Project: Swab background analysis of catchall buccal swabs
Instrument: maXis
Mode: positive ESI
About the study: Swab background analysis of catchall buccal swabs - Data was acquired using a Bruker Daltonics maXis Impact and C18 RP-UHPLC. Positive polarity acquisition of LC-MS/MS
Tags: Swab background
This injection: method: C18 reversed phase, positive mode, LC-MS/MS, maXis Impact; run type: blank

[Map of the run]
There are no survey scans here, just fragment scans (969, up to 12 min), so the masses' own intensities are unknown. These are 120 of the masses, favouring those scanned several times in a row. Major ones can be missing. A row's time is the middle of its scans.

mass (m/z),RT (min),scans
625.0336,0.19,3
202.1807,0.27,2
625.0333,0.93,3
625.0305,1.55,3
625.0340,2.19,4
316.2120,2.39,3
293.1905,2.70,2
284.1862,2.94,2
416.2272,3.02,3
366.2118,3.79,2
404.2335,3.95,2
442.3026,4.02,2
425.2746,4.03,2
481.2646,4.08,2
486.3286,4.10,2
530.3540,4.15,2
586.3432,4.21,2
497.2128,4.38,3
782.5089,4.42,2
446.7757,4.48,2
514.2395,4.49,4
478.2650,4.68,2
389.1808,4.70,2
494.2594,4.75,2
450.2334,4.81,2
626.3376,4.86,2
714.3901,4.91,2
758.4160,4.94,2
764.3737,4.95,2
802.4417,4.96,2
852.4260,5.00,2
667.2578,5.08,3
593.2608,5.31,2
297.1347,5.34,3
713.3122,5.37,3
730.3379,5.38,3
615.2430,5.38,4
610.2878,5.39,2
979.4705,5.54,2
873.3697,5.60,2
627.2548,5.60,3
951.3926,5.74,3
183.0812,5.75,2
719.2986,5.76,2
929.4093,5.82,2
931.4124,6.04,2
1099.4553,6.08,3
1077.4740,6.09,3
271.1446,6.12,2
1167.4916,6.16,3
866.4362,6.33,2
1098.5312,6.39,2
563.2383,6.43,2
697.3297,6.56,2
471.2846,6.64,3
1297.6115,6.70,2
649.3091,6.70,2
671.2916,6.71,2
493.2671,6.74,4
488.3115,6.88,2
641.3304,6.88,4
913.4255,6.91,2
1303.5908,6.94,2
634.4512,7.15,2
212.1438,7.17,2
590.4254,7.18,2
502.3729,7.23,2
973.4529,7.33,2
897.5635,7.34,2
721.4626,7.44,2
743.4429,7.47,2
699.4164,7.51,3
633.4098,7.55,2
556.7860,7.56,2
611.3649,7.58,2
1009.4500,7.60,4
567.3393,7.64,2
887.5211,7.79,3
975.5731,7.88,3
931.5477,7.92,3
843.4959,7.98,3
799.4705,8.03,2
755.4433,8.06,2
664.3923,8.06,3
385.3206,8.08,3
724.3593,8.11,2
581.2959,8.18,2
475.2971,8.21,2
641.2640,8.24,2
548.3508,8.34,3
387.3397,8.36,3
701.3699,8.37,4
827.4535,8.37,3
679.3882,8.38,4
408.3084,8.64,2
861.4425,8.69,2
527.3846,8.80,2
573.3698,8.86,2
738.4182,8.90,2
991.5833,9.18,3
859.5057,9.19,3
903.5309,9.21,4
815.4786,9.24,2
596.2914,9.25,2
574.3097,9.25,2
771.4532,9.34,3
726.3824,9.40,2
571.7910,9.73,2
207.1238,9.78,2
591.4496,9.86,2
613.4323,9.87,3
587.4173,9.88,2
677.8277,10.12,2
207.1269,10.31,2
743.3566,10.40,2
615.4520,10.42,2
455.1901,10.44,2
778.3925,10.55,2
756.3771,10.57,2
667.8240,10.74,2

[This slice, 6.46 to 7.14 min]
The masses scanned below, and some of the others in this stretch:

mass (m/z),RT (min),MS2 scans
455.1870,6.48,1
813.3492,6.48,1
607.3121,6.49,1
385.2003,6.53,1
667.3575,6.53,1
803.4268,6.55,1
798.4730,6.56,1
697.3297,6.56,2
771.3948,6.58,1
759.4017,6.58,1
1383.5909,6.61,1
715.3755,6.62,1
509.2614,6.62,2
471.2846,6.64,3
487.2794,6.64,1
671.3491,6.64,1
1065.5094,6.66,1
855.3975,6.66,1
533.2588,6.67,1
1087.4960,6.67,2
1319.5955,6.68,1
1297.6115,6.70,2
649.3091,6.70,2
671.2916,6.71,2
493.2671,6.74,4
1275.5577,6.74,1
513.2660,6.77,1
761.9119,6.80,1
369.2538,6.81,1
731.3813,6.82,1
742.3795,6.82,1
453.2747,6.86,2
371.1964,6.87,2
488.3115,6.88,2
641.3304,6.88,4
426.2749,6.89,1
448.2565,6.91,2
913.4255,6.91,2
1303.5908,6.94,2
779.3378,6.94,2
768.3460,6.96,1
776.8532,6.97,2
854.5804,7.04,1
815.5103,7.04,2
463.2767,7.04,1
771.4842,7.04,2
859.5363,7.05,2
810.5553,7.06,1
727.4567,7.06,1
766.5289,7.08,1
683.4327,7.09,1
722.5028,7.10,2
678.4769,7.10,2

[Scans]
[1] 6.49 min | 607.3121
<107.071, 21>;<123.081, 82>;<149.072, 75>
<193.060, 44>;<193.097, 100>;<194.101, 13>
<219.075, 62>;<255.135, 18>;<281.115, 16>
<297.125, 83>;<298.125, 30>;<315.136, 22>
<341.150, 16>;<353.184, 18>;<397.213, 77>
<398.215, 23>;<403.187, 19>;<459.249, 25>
No formula scored well. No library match.

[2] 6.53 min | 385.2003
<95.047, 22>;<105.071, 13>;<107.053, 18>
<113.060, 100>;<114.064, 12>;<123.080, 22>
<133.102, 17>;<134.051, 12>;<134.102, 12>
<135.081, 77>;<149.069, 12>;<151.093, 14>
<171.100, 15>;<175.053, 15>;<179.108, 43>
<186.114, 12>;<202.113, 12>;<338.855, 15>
Best ion formula, uncertain: C23H29O5+.

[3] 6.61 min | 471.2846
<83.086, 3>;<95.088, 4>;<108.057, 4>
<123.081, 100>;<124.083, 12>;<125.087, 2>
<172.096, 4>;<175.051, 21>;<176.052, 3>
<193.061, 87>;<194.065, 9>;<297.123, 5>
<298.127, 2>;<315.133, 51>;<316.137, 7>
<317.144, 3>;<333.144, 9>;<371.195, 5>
Best ion formula, uncertain: C27H39N2O5+.
Fragment ions:
- 371.195 C21H27N2O4+
- 333.144 C17H21N2O5+
- 315.133 C17H19N2O4+
- 297.123 C17H17N2O3+
- 193.061 C9H9N2O3+
- 175.051 C9H7N2O2+
- 123.081 C8H11O+

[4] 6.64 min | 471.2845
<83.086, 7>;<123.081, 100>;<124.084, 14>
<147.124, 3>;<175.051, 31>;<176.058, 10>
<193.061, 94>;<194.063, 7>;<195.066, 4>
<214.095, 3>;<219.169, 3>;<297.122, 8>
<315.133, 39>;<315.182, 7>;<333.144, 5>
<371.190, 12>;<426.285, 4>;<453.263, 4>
Best ion formula, uncertain: C27H39N2O5+.
Fragment ions:
- 333.144 C17H21N2O5+
- 315.133 C17H19N2O4+
- 297.122 C17H17N2O3+
- 193.061 C9H9N2O3+
- 175.051 C9H7N2O2+
- 123.081 C8H11O+
- 83.086 C6H11+

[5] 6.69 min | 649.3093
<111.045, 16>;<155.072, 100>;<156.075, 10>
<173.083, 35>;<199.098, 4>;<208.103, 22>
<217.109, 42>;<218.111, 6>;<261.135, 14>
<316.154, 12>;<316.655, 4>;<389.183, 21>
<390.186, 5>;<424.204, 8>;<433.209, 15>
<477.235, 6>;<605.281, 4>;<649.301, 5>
Best ion formula, uncertain: C30H49O15+.
Fragment ions:
- 649.301 C30H49O15+ precursor
- 605.281 C28H45O14+
- 477.235 C22H37O11+
- 433.209 C20H33O10+
- 389.183 C18H29O9+
- 261.135 C12H21O6+
- 217.109 C10H17O5+
- 199.098 C10H15O4+
- 173.083 C8H13O4+
- 155.072 C8H11O3+
- 111.045 C6H7O2+
Candidates for C30H48O15 [M+H]+, with the chance of each:
- O=C1CCCCC(=O)OCCOCCOC(=O)CCCCC(=O)OCCOCCOC(=O)CCCCC(=O)OCCOCCO1 (in silico): 22%
- something else: 78%

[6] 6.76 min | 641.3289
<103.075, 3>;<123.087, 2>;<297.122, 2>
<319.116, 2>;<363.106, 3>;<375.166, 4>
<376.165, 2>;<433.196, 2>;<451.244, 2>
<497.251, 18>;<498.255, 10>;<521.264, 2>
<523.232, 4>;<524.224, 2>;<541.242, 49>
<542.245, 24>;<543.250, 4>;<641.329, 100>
No formula scored well. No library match.

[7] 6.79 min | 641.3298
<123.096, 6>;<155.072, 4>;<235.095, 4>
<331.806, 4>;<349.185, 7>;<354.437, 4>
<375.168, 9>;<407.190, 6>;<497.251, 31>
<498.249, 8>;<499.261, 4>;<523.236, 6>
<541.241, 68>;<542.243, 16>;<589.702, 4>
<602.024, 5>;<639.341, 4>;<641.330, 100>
No formula scored well. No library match.

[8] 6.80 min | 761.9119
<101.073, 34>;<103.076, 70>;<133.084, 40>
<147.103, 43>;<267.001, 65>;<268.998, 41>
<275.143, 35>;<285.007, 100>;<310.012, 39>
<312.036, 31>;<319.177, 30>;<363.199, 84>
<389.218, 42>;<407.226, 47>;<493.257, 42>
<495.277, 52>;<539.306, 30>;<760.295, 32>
Small ions: 101.073 C4H9N2O+. No formula scored well. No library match.

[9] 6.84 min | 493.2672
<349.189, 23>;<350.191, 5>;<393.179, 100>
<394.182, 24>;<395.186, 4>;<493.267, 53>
Ion C27H38N2NaO5+, likely [M+Na]+ of C27H38N2O5; structure open. This ion alone may not settle the call.

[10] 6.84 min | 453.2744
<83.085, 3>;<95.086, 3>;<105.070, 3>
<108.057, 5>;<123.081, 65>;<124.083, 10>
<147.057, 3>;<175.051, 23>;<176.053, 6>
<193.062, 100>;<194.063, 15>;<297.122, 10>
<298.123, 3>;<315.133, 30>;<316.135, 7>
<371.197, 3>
Best ion formula, uncertain: C27H37N2O4+.
Fragment ions:
- 315.133 C17H19N2O4+
- 297.122 C17H17N2O3+
- 193.062 C9H9N2O3+
- 175.051 C9H7N2O2+
- 123.081 C8H11O+

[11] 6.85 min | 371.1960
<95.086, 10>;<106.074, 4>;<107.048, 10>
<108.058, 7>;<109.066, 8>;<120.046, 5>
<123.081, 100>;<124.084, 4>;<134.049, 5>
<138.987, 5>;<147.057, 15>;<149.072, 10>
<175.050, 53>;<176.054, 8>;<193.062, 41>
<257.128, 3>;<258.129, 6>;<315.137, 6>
Ion C21H27N2O4+, likely [M+H]+ of C21H26N2O4; structure open. Likely class: Benzene and substituted derivatives.
Fragment ions:
- 315.137 C17H19N2O4+
- 258.129 C19H16N+
- 193.062 C9H9N2O3+
- 175.050 C9H7N2O2+
- 149.072 C8H9N2O+
- 147.057 C8H7N2O+
- 123.081 C8H11O+
- 120.046 C7H6NO+
- 109.066 C7H9O+
- 107.048 C7H7O+
- 95.086 C7H11+

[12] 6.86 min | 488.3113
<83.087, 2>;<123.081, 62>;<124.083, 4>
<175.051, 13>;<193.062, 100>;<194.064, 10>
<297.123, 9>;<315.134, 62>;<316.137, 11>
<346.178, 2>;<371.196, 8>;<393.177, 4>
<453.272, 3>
Ion C27H42N3O5+, likely [M+NH4]+ of C27H38N2O5; structure open.
Fragment ions:
- 371.196 C21H27N2O4+
- 315.134 C17H19N2O4+
- 193.062 C9H9N2O3+
- 175.051 C9H7N2O2+
- 123.081 C8H11O+

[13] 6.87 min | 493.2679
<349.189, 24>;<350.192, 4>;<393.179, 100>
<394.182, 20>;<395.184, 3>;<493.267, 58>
Ion C27H38N2NaO5+, likely [M+Na]+ of C27H38N2O5; structure open. This ion alone may not settle the call.

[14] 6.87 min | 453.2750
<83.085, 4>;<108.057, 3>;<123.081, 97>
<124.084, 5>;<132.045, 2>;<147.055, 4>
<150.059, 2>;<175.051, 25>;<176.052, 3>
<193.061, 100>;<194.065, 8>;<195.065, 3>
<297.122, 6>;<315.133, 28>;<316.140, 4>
Appears at about the same time as scan 12, and the two masses fit one molecule, C27H38N2O5, as [M+NH4]+ there and [M+H-H2O]+ here. That would make the ion C27H37N2O4+.
Fragment ions:
- 315.133 C17H19N2O4+
- 297.122 C17H17N2O3+
- 193.061 C9H9N2O3+
- 175.051 C9H7N2O2+
- 123.081 C8H11O+
- 83.085 C6H11+

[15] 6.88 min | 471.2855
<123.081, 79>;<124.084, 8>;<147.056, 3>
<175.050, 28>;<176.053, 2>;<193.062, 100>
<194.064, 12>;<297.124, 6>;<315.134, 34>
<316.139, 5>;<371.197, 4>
Best ion formula, uncertain: C27H39N2O5+.
Fragment ions:
- 315.134 C17H19N2O4+
- 297.124 C17H17N2O3+
- 193.062 C9H9N2O3+
- 175.050 C9H7N2O2+
- 123.081 C8H11O+

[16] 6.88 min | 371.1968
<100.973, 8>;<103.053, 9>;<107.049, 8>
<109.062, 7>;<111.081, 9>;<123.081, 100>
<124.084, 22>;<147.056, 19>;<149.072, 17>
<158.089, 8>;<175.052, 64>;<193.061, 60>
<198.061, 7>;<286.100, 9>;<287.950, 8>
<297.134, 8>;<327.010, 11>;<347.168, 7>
Ion C21H27N2O4+, likely [M+H]+ of C21H26N2O4; structure open. Likely class: Benzene and substituted derivatives. A better scan would help confirm this.
Fragment ions:
- 193.061 C9H9N2O3+
- 175.052 C9H7N2O2+
- 149.072 C8H9N2O+
- 147.056 C8H7N2O+
- 123.081 C8H11O+
- 111.081 C7H11O+
- 109.062 C2H9N2O3+
- 107.049 C7H7O+
- 103.053 C8H7+

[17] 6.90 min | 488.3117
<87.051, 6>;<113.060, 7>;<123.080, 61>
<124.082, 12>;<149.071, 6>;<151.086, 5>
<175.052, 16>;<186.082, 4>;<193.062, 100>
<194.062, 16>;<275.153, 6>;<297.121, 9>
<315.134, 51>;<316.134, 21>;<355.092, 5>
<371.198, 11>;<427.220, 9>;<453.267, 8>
Ion C27H42N3O5+, likely [M+NH4]+ of C27H38N2O5; structure open.
Fragment ions:
- 371.198 C21H27N2O4+
- 315.134 C17H19N2O4+
- 193.062 C9H9N2O3+
- 175.052 C9H7N2O2+
- 151.086 C8H11N2O+
- 149.071 C8H9N2O+
- 123.080 C8H11O+
- 113.060 C6H9O2+

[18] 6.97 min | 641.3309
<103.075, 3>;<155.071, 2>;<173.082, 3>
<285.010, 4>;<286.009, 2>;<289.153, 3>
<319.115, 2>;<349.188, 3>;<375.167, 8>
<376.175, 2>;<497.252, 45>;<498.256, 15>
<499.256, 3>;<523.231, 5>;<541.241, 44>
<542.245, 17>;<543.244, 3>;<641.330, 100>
No formula scored well. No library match.

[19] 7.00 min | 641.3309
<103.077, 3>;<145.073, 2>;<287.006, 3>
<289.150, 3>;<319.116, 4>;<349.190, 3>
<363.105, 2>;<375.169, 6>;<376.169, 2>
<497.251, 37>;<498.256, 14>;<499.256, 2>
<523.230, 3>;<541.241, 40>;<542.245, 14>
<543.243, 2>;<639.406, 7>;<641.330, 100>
No formula scored well. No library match.

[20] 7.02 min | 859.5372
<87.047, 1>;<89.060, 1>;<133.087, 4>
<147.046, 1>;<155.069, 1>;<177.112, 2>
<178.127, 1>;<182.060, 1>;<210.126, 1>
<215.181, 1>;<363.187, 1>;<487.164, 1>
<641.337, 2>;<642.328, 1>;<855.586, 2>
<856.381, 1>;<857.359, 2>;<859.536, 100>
Ion C43H80NaO15+, likely [M+Na]+ of C43H80O15; structure open. This ion alone may not settle the call.
Fragment ions:
- 859.536 C43H80NaO15+ precursor
- 215.181 C16H23+
- 177.112 C8H17O4+
- 147.046 C9H7O2+
- 133.087 C6H13O3+
- 89.060 C4H9O2+

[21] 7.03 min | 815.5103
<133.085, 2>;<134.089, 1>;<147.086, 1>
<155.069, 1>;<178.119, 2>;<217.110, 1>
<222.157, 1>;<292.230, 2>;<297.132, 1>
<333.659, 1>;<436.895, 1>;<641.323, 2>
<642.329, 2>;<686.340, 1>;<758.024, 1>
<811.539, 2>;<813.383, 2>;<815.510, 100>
Best ion formula, uncertain: C41H76NaO14+. This ion alone may not settle the call.

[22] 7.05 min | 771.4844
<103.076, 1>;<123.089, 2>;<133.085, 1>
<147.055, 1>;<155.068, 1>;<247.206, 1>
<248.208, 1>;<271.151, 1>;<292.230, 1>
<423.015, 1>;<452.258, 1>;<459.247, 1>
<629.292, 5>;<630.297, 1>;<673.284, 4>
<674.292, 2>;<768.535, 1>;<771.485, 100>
Best ion formula, uncertain: C39H72NaO13+. This ion alone may not settle the call.

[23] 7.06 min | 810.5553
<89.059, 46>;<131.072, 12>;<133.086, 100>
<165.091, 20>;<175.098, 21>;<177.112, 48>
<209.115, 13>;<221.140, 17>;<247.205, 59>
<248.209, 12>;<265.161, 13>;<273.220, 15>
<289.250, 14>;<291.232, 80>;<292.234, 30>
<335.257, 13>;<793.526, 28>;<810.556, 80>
[M+NH4]+ of C41H76O14; best candidate, uncertain: CCCCCCCCCc1ccc(OCCOCCOCCOCCOCCOCCOCCOCCOCCOCCOCCOCCOCCO)cc1. A better scan would help confirm this.
Fragment ions:
- 810.556 C41H80NO14+ precursor
- 793.526 C41H77O14+
- 335.257 C21H35O3+
- 291.232 C19H31O2+
- 289.250 C20H33O+
- 273.220 C19H29O+
- 265.161 C19H21O+
- 247.205 C17H27O+
- 221.140 C10H21O5+
- 209.115 C12H17O3+
- 177.112 C8H17O4+
- 175.098 C8H15O4+
- 165.091 C10H13O2+
- 133.086 C6H13O3+
- 131.072 C6H11O3+
- 89.059 C4H9O2+
Candidates for C41H76O14 [M+NH4]+, with the chance of each:
- CCCCCCCCCc1ccc(OCCOCCOCCOCCOCCOCCOCCOCCOCCOCCOCCOCCOCCO)cc1: 62%
- something else: 38%

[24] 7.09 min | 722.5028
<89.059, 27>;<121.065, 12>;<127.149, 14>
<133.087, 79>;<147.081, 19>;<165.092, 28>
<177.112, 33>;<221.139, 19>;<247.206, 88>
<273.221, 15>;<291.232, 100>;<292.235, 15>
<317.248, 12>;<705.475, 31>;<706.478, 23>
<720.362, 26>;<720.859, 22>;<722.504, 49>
The ion is C37H72NO12+.
Fragment ions:
- 722.504 C37H72NO12+ precursor
- 706.478 C36H68NO12+
- 705.475 C37H69O12+
- 317.248 C21H33O2+
- 291.232 C19H31O2+
- 273.221 C19H29O+
- 247.206 C17H27O+
- 221.139 C10H21O5+
- 177.112 C8H17O4+
- 165.092 C10H13O2+
- 147.081 C10H11O+
- 133.087 C6H13O3+
- 127.149 C9H19+
- 121.065 C8H9O+
- 89.059 C4H9O2+

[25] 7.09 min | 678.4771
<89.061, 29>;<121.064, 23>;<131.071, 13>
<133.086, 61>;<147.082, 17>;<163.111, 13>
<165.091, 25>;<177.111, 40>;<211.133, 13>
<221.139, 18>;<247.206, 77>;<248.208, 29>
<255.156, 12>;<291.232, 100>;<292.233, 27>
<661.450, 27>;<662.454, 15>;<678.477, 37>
[M+NH4]+ of C35H64O11; a weak lead is CCCCCCCCCc1ccc(OCCOCCOCCOCCOCCOCCOCCOCCOCCOCCO)cc1 or something close to it.
Fragment ions:
- 678.477 C35H68NO11+ precursor
- 662.454 C34H64NO11+
- 661.450 C35H65O11+
- 291.232 C19H31O2+
- 247.206 C17H27O+
- 221.139 C10H21O5+
- 211.133 C12H19O3+
- 177.111 C8H17O4+
- 165.091 C10H13O2+
- 163.111 C11H15O+
- 147.082 C10H11O+
- 133.086 C6H13O3+
- 131.071 C6H11O3+
- 121.064 C8H9O+
- 89.061 C4H9O2+
Candidates for C35H64O11 [M+NH4]+, with the chance of each:
- CCCCCCCCCc1ccc(OCCOCCOCCOCCOCCOCCOCCOCCOCCOCCO)cc1: 27%
- CCCCCCC(C)(C)c1ccc(OCCOCCOCCOCCOCCOCCOCCOCCOCCOCCO)cc1: 16%
- CC(C)CC(C)CC(C)c1ccc(OCCOCCOCCOCCOCCOCCOCCOCCOCCOCCO)cc1: 4%
- something else: 53%

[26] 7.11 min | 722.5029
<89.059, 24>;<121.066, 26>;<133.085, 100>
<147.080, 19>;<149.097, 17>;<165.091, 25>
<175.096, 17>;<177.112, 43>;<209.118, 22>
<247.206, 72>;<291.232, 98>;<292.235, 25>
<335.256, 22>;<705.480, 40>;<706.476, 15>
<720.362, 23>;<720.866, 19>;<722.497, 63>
[M+NH4]+ of C37H68O12; a weak lead is CCCCCCCCCc1ccc(OCCOCCOCCOCCOCCOCCOCCOCCOCCOCCOCCO)cc1 or something close to it.
Fragment ions:
- 706.476 C36H68NO12+
- 705.480 C37H69O12+
- 335.256 C21H35O3+
- 291.232 C19H31O2+
- 247.206 C17H27O+
- 209.118 C12H17O3+
- 177.112 C8H17O4+
- 175.096 C8H15O4+
- 165.091 C10H13O2+
- 149.097 C10H13O+
- 147.080 C10H11O+
- 133.085 C6H13O3+
- 121.066 C8H9O+
- 89.059 C4H9O2+
Candidates for C37H68O12 [M+NH4]+, with the chance of each:
- CCCCCCCCCc1ccc(OCCOCCOCCOCCOCCOCCOCCOCCOCCOCCOCCO)cc1: 27%
- CCCCCCC(C)(C)c1ccc(OCCOCCOCCOCCOCCOCCOCCOCCOCCOCCOCCO)cc1: 14%
- CCC(C)CCC(CC)c1ccc(OCCOCCOCCOCCOCCOCCOCCOCCOCCOCCOCCO)cc1: 3%
- something else: 56%

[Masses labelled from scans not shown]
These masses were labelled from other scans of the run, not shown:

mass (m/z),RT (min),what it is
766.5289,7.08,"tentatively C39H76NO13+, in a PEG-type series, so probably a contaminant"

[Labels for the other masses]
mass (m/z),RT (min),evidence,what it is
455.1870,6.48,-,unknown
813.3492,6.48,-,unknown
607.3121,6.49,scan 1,unknown
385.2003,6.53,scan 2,tentatively C23H29O5+
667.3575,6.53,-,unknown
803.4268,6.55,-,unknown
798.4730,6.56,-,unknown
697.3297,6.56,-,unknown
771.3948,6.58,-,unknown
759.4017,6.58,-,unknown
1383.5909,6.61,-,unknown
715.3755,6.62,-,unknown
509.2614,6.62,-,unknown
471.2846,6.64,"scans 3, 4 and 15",tentatively C27H39N2O5+
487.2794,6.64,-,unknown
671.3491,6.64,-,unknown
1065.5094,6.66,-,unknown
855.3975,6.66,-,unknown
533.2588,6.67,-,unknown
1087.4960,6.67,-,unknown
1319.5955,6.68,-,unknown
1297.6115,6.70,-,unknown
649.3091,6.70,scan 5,tentatively C30H49O15+
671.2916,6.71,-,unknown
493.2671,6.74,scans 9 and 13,probably C27H38N2O5 [M+Na]+
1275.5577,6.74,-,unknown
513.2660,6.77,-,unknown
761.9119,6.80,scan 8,unknown
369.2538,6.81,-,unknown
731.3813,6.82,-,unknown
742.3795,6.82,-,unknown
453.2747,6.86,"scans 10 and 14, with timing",probably [M+H-H2O]+ of the molecule that gives 488.3115 (C27H38N2O5)
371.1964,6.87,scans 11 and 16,probably C21H26N2O4 [M+H]+
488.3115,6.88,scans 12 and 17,probably C27H38N2O5 [M+NH4]+
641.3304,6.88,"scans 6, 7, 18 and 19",unknown
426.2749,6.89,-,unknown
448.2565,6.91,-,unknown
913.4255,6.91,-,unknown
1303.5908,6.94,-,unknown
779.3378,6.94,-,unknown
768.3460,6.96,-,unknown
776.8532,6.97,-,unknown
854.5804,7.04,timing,"probably [M+NH4]+ of the molecule that gives 859.5363 (C43H80O15), in a PEG-type series, so probably a contaminant"
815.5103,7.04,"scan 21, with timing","probably [M+Na]+ of the molecule that gives 810.5553 (C41H76O14), usually a lab contaminant"
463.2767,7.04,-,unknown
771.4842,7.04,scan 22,"tentatively C39H72NaO13+, in a PEG-type series, so probably a contaminant"
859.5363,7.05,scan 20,"probably C43H80O15 [M+Na]+, in a PEG-type series, so probably a contaminant"
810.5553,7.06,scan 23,"tentatively CCCCCCCCCc1ccc(OCCOCCOCCOCCOCCOCCOCCOCCOCCOCCOCCOCCOCCO)cc1, C41H76O14 [M+NH4]+, usually a lab contaminant"
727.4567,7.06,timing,"probably [M+Na]+ of the molecule that gives 722.5028 (C37H68O12), usually a lab contaminant"
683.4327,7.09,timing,"probably [M+Na]+ of the molecule that gives 678.4769 (C35H64O11), usually a lab contaminant"
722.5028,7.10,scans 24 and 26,"tentatively CCCCCCCCCc1ccc(OCCOCCOCCOCCOCCOCCOCCOCCOCCOCCOCCO)cc1 or an isomer, C37H68O12 [M+NH4]+, usually a lab contaminant"
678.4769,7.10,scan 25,"tentatively CCCCCCCCCc1ccc(OCCOCCOCCOCCOCCOCCOCCOCCOCCOCCO)cc1 or an isomer, C35H64O11 [M+NH4]+, usually a lab contaminant"

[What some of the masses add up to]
- At 6.88 min, 2 masses probably come from one molecule, C27H38N2O5: 488.3115 [M+NH4]+ and 453.2747 [M+H-H2O]+.
- At 7.05 min, 2 masses probably come from one molecule, C43H80O15, in a PEG-type series, so probably a contaminant: 859.5363 [M+Na]+ and 854.5804 [M+NH4]+.
- At 7.06 min, 2 masses probably come from one molecule, tentatively CCCCCCCCCc1ccc(OCCOCCOCCOCCOCCOCCOCCOCCOCCOCCOCCOCCOCCO)cc1 (C41H76O14), usually a lab contaminant: 810.5553 [M+NH4]+ and 815.5103 [M+Na]+.
- At 7.10 min, 2 masses probably come from one molecule, tentatively CCCCCCCCCc1ccc(OCCOCCOCCOCCOCCOCCOCCOCCOCCOCCOCCO)cc1 or an isomer (C37H68O12), usually a lab contaminant: 722.5028 [M+NH4]+ and 727.4567 [M+Na]+.
- At 7.10 min, 2 masses probably come from one molecule, tentatively CCCCCCCCCc1ccc(OCCOCCOCCOCCOCCOCCOCCOCCOCCOCCO)cc1 or an isomer (C35H64O11), usually a lab contaminant: 678.4769 [M+NH4]+ and 683.4327 [M+Na]+.